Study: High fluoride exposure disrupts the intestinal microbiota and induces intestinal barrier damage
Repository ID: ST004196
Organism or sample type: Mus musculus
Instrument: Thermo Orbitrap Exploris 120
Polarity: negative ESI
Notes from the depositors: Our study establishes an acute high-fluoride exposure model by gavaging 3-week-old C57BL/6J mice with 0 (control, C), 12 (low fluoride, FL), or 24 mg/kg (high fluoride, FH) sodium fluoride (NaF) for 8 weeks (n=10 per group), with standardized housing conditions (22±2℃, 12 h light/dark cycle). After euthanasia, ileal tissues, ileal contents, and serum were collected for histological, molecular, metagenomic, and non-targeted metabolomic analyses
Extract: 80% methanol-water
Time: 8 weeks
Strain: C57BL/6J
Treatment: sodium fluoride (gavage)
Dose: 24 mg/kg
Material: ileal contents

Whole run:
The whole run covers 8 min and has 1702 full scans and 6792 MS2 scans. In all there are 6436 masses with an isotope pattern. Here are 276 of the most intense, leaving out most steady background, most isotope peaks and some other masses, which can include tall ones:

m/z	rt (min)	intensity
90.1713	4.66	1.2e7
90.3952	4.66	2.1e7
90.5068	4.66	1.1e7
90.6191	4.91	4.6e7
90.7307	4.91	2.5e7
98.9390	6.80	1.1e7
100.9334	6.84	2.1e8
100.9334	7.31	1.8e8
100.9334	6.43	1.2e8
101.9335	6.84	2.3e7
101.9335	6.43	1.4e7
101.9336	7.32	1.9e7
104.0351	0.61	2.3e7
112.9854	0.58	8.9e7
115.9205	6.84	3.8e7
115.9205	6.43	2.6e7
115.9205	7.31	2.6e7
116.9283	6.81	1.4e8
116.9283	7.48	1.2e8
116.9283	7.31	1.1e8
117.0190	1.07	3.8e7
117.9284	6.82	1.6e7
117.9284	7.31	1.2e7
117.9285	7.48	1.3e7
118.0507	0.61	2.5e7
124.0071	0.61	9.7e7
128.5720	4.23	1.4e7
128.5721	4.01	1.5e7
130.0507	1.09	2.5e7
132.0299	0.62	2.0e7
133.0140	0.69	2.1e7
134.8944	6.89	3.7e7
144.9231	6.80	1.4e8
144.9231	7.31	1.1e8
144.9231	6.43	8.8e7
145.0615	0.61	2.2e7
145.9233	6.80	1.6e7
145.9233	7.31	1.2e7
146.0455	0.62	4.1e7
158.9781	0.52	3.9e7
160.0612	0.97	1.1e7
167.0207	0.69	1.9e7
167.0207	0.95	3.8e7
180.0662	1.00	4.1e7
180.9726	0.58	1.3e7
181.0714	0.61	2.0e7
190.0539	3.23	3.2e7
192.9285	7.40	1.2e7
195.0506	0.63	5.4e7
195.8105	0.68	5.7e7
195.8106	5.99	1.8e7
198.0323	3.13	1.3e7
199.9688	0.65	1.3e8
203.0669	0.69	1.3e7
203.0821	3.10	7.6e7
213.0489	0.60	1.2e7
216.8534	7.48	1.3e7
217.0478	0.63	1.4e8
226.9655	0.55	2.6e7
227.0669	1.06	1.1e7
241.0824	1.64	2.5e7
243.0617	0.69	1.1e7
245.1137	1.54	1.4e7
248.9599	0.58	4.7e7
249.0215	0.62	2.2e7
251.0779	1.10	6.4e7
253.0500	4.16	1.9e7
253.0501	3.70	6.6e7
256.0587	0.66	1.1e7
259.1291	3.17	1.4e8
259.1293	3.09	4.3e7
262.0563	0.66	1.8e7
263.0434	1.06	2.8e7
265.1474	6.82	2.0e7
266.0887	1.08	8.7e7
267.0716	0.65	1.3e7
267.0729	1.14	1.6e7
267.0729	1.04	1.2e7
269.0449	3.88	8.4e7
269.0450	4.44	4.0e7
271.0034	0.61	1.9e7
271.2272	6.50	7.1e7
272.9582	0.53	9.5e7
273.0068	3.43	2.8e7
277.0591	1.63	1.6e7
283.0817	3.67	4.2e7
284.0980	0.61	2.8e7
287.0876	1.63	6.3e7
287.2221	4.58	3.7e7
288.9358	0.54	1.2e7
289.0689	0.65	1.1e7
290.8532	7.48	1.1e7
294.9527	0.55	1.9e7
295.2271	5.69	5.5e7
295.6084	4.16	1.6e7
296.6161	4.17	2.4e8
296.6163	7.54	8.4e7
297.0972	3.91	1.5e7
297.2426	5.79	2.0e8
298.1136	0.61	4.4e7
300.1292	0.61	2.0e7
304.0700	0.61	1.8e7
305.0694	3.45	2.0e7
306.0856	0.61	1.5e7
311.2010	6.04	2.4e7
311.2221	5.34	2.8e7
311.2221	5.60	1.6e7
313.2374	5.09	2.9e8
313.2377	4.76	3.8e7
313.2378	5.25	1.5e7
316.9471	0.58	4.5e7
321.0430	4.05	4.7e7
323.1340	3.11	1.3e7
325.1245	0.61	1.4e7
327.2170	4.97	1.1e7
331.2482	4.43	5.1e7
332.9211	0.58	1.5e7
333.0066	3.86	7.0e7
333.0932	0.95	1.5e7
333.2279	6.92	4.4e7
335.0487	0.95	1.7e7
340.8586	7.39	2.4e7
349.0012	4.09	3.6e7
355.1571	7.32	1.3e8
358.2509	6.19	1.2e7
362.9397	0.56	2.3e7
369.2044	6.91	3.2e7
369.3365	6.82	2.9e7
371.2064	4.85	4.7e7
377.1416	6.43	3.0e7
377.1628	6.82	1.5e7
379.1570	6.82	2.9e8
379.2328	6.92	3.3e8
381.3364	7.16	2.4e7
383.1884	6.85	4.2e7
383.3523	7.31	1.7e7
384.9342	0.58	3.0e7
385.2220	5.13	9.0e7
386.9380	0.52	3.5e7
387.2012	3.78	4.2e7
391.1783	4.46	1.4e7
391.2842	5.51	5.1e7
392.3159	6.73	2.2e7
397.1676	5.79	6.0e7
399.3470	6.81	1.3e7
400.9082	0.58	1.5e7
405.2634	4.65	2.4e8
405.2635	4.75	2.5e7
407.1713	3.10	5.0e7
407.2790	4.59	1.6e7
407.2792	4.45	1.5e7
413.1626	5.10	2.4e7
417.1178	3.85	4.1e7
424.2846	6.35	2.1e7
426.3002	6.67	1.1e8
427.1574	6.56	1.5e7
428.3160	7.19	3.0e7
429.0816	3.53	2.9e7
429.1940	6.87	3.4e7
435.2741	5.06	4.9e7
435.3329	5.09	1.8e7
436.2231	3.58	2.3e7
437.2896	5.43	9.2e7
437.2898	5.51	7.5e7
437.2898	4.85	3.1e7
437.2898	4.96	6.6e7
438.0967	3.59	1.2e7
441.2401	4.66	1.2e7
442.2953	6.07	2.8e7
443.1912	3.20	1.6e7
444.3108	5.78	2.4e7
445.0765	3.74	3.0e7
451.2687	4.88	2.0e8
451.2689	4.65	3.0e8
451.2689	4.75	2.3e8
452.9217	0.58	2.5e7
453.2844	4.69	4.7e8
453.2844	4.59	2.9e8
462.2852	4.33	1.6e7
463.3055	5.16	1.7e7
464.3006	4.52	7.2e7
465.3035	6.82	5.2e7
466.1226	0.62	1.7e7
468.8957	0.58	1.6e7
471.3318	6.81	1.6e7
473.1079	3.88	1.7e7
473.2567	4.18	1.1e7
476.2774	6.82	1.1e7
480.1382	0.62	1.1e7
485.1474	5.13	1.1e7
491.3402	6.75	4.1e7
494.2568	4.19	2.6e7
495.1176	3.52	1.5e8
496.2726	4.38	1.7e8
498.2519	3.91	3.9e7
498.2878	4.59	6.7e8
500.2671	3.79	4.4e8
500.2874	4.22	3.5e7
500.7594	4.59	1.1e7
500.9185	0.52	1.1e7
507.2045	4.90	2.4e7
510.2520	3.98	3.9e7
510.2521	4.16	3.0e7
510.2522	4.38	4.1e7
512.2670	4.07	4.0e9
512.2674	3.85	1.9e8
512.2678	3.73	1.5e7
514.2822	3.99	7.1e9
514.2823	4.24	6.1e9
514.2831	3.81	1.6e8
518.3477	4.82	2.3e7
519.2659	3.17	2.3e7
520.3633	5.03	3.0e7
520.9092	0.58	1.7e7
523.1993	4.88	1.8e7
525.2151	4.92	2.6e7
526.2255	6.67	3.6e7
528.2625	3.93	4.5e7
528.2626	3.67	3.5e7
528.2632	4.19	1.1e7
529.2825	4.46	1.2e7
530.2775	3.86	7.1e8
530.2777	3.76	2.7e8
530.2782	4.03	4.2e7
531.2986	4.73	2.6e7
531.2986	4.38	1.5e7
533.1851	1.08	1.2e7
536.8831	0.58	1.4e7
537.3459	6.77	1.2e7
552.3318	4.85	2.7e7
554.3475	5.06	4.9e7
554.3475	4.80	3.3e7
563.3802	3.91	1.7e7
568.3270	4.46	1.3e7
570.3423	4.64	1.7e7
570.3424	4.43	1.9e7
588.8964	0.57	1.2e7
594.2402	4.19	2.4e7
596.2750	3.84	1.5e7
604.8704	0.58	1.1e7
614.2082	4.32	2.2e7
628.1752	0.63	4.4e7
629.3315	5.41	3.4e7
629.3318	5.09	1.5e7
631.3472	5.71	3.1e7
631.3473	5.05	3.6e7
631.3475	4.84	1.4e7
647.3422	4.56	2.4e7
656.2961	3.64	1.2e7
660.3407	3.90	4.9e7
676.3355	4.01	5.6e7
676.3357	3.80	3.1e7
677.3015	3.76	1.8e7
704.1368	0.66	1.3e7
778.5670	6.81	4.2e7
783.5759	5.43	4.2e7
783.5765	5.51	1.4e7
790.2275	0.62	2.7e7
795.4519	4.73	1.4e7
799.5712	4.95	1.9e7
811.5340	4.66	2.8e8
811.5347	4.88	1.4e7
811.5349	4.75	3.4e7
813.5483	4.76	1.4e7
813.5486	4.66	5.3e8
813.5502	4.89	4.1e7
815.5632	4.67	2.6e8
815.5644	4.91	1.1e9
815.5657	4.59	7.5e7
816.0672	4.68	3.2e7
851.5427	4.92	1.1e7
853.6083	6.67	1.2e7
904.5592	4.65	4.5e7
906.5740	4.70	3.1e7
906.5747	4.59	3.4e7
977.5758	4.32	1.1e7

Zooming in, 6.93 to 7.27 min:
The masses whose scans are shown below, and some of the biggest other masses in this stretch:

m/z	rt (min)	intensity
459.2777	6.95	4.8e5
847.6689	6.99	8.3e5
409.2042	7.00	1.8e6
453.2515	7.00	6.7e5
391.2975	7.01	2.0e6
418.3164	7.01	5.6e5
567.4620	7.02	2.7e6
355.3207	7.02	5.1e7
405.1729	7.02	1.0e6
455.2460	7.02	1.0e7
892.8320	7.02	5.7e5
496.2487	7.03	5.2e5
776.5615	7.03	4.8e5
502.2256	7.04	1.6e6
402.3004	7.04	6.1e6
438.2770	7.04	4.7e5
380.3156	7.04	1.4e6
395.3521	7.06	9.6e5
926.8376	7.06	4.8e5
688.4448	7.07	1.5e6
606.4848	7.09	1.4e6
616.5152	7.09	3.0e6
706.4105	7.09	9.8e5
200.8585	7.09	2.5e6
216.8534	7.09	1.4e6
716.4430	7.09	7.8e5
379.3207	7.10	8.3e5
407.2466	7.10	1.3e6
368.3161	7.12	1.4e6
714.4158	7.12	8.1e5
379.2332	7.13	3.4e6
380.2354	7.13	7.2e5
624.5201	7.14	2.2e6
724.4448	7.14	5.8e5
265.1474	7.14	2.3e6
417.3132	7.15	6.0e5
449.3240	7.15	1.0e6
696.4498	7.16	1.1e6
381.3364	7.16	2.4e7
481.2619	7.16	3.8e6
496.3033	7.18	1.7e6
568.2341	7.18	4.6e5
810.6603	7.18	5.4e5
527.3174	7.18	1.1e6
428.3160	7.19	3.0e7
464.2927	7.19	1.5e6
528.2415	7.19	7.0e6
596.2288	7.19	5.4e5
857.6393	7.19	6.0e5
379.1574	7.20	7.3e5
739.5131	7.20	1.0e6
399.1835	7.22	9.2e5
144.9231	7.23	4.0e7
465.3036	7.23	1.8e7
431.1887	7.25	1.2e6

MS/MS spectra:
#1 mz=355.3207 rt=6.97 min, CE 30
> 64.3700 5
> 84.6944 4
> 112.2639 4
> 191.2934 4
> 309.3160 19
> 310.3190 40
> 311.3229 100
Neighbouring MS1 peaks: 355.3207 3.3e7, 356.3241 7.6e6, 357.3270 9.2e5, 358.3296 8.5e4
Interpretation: The ion is C22H43O3-. This scan alone may not settle the call. Some main peaks are unassigned, so the spectrum may be mixed.

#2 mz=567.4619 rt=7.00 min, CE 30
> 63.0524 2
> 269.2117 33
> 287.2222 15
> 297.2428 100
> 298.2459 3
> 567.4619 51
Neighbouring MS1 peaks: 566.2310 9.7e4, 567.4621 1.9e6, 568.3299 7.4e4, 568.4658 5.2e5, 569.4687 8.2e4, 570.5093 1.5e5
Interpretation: The ion is C34H63O6-.
Peaks: 269.2117: C16H29O3-; 287.2222: C16H31O4-; 297.2428: C18H33O3-; 567.4619: precursor

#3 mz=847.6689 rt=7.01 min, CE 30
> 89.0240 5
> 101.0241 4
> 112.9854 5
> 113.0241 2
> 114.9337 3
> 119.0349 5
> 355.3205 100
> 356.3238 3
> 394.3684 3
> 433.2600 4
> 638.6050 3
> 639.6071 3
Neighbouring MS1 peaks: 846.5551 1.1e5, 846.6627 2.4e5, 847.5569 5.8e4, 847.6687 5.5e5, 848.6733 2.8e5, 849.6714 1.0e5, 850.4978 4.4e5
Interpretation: Probably HexCer 40:0;O3, C46H91NO9, as [M+HCOO]-. What was isolated is the M+1 isotope of that ion.

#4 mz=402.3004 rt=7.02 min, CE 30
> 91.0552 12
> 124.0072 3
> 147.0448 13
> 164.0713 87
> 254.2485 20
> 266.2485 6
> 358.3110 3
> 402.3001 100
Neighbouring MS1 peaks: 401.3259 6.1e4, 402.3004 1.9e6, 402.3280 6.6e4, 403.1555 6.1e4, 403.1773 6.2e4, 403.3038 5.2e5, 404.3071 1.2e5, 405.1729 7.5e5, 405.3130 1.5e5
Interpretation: Phe-C16:0, CCCCCCCCCCCCCCCC(=O)NC(Cc1ccccc1)C(=O)O or a close isomer (C25H41NO3, [M-H]-). Class: Carboxylic acids and derivatives.
Peaks: 91.0552: C7H7-; 147.0448: C9H7O2-; 164.0713: C9H10NO2-; 254.2485: C16H32NO-; 266.2485: C17H32NO-; 402.3001: precursor

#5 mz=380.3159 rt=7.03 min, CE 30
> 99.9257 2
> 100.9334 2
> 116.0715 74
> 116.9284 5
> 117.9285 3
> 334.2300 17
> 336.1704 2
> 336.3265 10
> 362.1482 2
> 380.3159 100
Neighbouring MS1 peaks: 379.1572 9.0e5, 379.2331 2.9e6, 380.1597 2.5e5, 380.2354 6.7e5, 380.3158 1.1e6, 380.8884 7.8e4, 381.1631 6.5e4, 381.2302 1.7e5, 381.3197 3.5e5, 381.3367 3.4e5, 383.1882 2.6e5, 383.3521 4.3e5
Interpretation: A weak lead: FA 18:1 amide of norvaline, C23H43NO3, [M-H]-.
Peaks: 116.0715: C5H10NO2-; 336.3265: C22H42NO-; 380.3159: precursor

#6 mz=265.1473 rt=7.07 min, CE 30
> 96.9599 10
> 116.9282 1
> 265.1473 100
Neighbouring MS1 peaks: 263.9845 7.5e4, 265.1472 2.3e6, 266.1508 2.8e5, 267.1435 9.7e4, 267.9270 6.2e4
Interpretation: Dodecyl sulfate, CCCCCCCCCCCCOS(=O)(=O)O or a close isomer (C12H26O4S, [M-H]-). Class: Organic sulfuric acids and derivatives.
Peaks: 96.9599: HO4S-; 265.1473: precursor

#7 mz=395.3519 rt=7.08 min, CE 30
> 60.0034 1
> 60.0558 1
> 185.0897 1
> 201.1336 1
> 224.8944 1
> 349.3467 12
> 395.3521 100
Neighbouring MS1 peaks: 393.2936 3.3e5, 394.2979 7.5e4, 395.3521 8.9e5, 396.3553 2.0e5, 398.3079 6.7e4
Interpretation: Best ion formula, uncertain: C25H47O3-.
Peaks: 349.3467: C24H45O-; 395.3521: precursor

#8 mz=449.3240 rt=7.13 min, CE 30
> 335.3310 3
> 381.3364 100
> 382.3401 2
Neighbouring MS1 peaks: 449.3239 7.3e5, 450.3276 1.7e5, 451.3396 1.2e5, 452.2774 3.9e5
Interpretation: A weak lead: FA 24:1;O, C24H46O3, [M-H+HCOONa]-. This ion alone may not settle the call.
Peaks: 381.3364: C24H45O3-

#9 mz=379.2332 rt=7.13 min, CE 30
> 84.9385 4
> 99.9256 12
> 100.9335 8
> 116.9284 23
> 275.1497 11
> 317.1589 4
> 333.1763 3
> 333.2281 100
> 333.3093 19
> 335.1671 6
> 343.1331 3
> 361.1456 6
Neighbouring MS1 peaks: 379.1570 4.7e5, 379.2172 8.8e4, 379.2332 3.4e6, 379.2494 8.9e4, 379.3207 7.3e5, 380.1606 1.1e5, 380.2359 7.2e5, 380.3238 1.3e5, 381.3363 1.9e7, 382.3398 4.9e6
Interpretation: Best ion formula, uncertain: C18H35O8-. This ion alone may not settle the call.
Peaks: 275.1497: C13H23O6-; 333.2281: C17H33O6-

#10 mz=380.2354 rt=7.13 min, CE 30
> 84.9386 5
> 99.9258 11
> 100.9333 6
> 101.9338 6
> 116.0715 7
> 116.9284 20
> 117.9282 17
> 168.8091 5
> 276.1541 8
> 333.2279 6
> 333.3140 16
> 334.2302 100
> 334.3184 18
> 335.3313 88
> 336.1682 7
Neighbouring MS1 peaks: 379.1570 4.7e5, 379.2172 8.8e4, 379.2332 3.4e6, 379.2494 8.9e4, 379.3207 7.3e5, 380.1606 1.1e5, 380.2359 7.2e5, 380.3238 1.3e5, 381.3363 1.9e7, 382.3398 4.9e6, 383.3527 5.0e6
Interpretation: Precursor loses CH2O2 to 334.2302.

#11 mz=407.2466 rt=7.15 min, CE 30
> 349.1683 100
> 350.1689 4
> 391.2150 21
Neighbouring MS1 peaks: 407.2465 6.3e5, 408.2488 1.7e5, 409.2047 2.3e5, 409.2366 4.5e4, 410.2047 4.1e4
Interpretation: Tentative formulas, best first: C20H39O6S- 0.35.

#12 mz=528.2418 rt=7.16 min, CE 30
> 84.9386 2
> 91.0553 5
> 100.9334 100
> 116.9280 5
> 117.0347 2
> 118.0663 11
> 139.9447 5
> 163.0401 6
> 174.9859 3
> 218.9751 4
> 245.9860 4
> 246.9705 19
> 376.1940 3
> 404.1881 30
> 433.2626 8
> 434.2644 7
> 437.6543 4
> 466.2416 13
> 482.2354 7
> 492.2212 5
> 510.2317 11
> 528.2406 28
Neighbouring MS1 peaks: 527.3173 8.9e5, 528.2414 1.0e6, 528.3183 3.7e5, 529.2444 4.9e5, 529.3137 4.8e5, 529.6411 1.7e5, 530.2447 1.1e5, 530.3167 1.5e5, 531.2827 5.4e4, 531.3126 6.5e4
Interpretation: Precursor loses H2O to 510.2317.

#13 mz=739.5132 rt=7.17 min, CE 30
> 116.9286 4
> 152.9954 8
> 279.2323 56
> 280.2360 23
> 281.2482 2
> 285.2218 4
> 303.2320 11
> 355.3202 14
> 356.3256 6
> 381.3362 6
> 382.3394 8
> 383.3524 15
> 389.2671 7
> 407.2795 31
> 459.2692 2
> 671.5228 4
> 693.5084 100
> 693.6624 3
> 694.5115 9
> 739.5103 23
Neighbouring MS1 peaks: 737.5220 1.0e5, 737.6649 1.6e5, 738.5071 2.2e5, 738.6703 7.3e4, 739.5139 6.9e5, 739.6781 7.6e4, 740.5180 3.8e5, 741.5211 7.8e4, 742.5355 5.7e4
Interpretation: Best ion formula, uncertain: C45H71O8-. This ion alone may not settle the call.
Peaks: 279.2323: C18H31O2-; 303.2320: C20H31O2-; 355.3202: C22H43O3-; 381.3362: C24H45O3-; 383.3524: C24H47O3-; 407.2795: C24H39O5-; 693.5084: C44H69O6-; 739.5103: precursor

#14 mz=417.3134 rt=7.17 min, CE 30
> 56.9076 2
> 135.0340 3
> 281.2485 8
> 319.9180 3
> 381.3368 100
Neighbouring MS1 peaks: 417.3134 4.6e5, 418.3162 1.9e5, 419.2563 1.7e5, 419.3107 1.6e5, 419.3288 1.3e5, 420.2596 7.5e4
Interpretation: Appears at about the same time as scan 8, and the two masses fit one molecule, C24H46O3, as [M-H+HCOONa]- there and [M+Cl]- here. The ion is then C24H46ClO3-.
Peaks: 281.2485: C18H33O2-; 381.3368: C24H45O3-

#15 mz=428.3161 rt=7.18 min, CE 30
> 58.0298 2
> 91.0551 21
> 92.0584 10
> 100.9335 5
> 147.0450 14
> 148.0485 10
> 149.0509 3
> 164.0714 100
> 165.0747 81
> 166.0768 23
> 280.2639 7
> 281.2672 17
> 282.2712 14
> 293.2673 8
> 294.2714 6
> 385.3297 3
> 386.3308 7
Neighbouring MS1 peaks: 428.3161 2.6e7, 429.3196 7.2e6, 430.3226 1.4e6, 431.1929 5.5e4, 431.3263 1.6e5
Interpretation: A weak lead: FA 18:1 amide of phenylalanine, C27H43NO3, [M-H]-. Some main peaks are unassigned, so the spectrum may be mixed.

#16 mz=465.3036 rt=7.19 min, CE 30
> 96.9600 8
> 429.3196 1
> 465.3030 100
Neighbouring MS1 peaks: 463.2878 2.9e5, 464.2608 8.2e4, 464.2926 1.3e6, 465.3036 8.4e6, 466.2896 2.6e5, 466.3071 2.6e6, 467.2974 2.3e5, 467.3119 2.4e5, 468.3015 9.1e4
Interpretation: [M-H]- of C27H46O4S; probably cholesterol sulfate, CC(C)CCCC(C)C1CCC2C3CC=C4CC(OS(=O)(=O)O)CCC4(C)C3CCC12C or a near isomer. Class: Steroids and steroid derivatives. This scan alone may not settle the call.
Peaks: 96.9600: HO4S-; 465.3030: precursor
Candidates for C27H46O4S [M-H]-, with the chance of each: cholesterol sulfate, CC(C)CCCC(C)C1CCC2C3CC=C4CC(OS(=O)(=O)O)CCC4(C)C3CCC12C 0.40; CC(CCC(C)(C)C)C1CCC2C3CC=C4CC(OS(=O)(=O)O)CCC4(C)C3CCC12C 0.04; something else 0.56

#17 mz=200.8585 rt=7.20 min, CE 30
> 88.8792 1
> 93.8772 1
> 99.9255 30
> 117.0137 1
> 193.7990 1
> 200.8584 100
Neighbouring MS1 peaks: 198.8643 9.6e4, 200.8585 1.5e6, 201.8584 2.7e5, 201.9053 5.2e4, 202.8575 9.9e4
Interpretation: Reads as inorganic or metal-containing ion.

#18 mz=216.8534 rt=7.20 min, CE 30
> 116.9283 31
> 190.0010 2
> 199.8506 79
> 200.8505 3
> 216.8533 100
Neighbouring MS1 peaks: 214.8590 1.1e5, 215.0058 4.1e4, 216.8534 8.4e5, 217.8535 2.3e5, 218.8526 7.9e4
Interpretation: Reads as inorganic or metal-containing ion.

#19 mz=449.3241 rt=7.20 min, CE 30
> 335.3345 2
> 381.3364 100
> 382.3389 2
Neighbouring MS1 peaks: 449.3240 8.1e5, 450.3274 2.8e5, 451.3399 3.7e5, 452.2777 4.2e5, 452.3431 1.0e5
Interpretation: A weak lead: FA 24:1;O, C24H46O3, [M-H+HCOONa]-. This ion alone may not settle the call.
Peaks: 381.3364: C24H45O3-

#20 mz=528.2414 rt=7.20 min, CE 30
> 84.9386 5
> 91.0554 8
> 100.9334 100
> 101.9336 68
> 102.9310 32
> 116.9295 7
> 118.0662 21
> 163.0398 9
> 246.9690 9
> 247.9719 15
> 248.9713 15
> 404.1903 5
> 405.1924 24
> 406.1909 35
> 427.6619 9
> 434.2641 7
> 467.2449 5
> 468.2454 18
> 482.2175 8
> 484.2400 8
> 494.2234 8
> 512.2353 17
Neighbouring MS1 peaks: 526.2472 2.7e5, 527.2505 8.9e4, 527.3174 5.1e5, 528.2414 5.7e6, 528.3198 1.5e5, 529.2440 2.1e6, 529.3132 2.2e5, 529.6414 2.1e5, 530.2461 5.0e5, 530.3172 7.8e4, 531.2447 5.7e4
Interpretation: No confident match or formula.

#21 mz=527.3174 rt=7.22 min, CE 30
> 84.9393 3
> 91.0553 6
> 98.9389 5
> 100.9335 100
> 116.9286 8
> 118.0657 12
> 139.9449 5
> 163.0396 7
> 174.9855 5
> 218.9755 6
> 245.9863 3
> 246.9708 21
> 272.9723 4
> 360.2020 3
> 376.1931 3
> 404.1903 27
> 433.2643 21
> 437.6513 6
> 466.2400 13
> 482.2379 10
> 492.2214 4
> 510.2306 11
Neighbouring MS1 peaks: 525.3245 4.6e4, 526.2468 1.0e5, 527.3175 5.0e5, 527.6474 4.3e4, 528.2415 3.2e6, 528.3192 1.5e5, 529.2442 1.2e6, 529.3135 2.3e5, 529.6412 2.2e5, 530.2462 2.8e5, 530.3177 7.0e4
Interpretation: No confident match or formula.

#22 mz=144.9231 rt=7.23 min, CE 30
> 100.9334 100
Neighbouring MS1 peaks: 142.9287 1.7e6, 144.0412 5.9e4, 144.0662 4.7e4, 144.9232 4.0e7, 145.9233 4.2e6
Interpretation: Reads as inorganic or metal-containing ion. This scan alone may not settle the call.

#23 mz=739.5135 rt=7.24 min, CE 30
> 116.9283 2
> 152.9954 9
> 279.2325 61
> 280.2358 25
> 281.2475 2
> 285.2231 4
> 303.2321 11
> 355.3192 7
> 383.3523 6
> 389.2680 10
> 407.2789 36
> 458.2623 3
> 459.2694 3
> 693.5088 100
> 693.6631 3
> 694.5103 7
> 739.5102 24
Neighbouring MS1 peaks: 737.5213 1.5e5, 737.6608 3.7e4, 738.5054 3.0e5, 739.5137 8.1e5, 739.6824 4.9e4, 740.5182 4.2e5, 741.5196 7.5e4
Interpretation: Best ion formula, uncertain: C45H71O8-. This ion alone may not settle the call.
Peaks: 279.2325: C18H31O2-; 303.2321: C20H31O2-; 383.3523: C24H47O3-; 389.2680: C24H37O4-; 407.2789: C24H39O5-; 693.5088: C44H69O6-; 739.5102: precursor

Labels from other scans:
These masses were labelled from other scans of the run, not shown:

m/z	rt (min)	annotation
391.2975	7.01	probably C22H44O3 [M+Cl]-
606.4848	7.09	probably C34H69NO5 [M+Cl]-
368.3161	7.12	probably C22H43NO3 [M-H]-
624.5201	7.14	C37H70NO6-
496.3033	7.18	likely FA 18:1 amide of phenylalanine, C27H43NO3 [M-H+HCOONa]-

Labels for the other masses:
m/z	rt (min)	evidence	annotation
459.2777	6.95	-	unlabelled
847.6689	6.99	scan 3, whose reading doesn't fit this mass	unlabelled
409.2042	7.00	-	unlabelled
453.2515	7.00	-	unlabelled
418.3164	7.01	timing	probably [M+NO3]- of the molecule that gives 391.2975 (C22H44O3)
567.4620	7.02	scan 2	C34H63O6-
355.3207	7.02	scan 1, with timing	probably [M-H]- of the molecule that gives 391.2975 (C22H44O3)
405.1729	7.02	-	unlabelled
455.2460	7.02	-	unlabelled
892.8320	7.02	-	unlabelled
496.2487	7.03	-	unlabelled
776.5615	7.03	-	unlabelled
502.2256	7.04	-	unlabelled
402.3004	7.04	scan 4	Phe-C16:0 or an isomer, C25H41NO3 [M-H]-
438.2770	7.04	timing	probably [M+Cl]- of the molecule that gives 402.3004 (Phe-C16:0 or an isomer)
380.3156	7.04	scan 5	tentatively FA 18:1 amide of norvaline, C23H43NO3 [M-H]-
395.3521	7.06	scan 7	tentatively C25H47O3-
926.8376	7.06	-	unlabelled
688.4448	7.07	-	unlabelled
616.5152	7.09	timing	probably [M+HCOO]- of the molecule that gives 606.4848 (C34H69NO5)
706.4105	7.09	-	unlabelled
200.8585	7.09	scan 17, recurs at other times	probably an inorganic or metal-containing ion (perhaps background, or a peak's tail)
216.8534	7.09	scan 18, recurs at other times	probably an inorganic or metal-containing ion (perhaps background, or a peak's tail)
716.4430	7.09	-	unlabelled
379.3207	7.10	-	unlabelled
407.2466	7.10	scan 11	unlabelled
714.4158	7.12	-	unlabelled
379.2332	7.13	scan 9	tentatively C18H35O8-
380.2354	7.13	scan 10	unlabelled
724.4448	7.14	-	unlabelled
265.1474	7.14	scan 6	Dodecyl sulfate or an isomer, C12H26O4S [M-H]-, usually a lab contaminant
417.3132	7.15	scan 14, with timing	probably [M+Cl]- of the molecule that gives 449.3240 (tentatively FA 24:1;O)
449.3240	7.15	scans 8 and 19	tentatively FA 24:1;O, C24H46O3 [M-H+HCOONa]-
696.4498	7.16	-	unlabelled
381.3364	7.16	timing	probably [M-H]- of the molecule that gives 449.3240 (tentatively FA 24:1;O)
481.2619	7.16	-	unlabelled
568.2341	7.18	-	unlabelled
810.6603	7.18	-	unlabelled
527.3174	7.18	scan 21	unlabelled
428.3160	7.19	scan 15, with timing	probably [M-H]- of the molecule that gives 496.3033 (likely FA 18:1 amide of phenylalanine)
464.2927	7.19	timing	probably [M+Cl]- of the molecule that gives 496.3033 (likely FA 18:1 amide of phenylalanine)
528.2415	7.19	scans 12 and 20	unlabelled
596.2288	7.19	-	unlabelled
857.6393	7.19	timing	probably [2M-H]- of the molecule that gives 496.3033 (likely FA 18:1 amide of phenylalanine)
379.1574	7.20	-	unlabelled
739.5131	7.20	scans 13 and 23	tentatively C45H71O8-
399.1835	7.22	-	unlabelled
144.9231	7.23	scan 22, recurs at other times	probably an inorganic or metal-containing ion (perhaps background, or a peak's tail)
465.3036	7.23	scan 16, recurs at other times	likely cholesterol sulfate or an isomer, C27H46O4S [M-H]- (perhaps background, or a peak's tail)
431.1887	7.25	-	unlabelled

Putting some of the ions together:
- At 7.01 min, 3 masses probably come from one molecule, C22H44O3: 391.2975 [M+Cl]-, 355.3207 [M-H]- and 418.3164 [M+NO3]-.
- At 7.04 min, 2 masses probably come from one molecule, Phe-C16:0 or an isomer (C25H41NO3): 402.3004 [M-H]- and 438.2770 [M+Cl]-.
- At 7.09 min, 2 masses probably come from one molecule, C34H69NO5: 606.4848 [M+Cl]- and 616.5152 [M+HCOO]-.
- At 7.15 min, 3 masses probably come from one molecule, tentatively FA 24:1;O (C24H46O3): 449.3240 [M-H+HCOONa]-, 381.3364 [M-H]- and 417.3132 [M+Cl]-.
- At 7.18 min, 4 masses probably come from one molecule, likely FA 18:1 amide of phenylalanine (C27H43NO3): 496.3033 [M-H+HCOONa]-, 428.3160 [M-H]-, 464.2927 [M+Cl]- and 857.6393 [2M-H]-.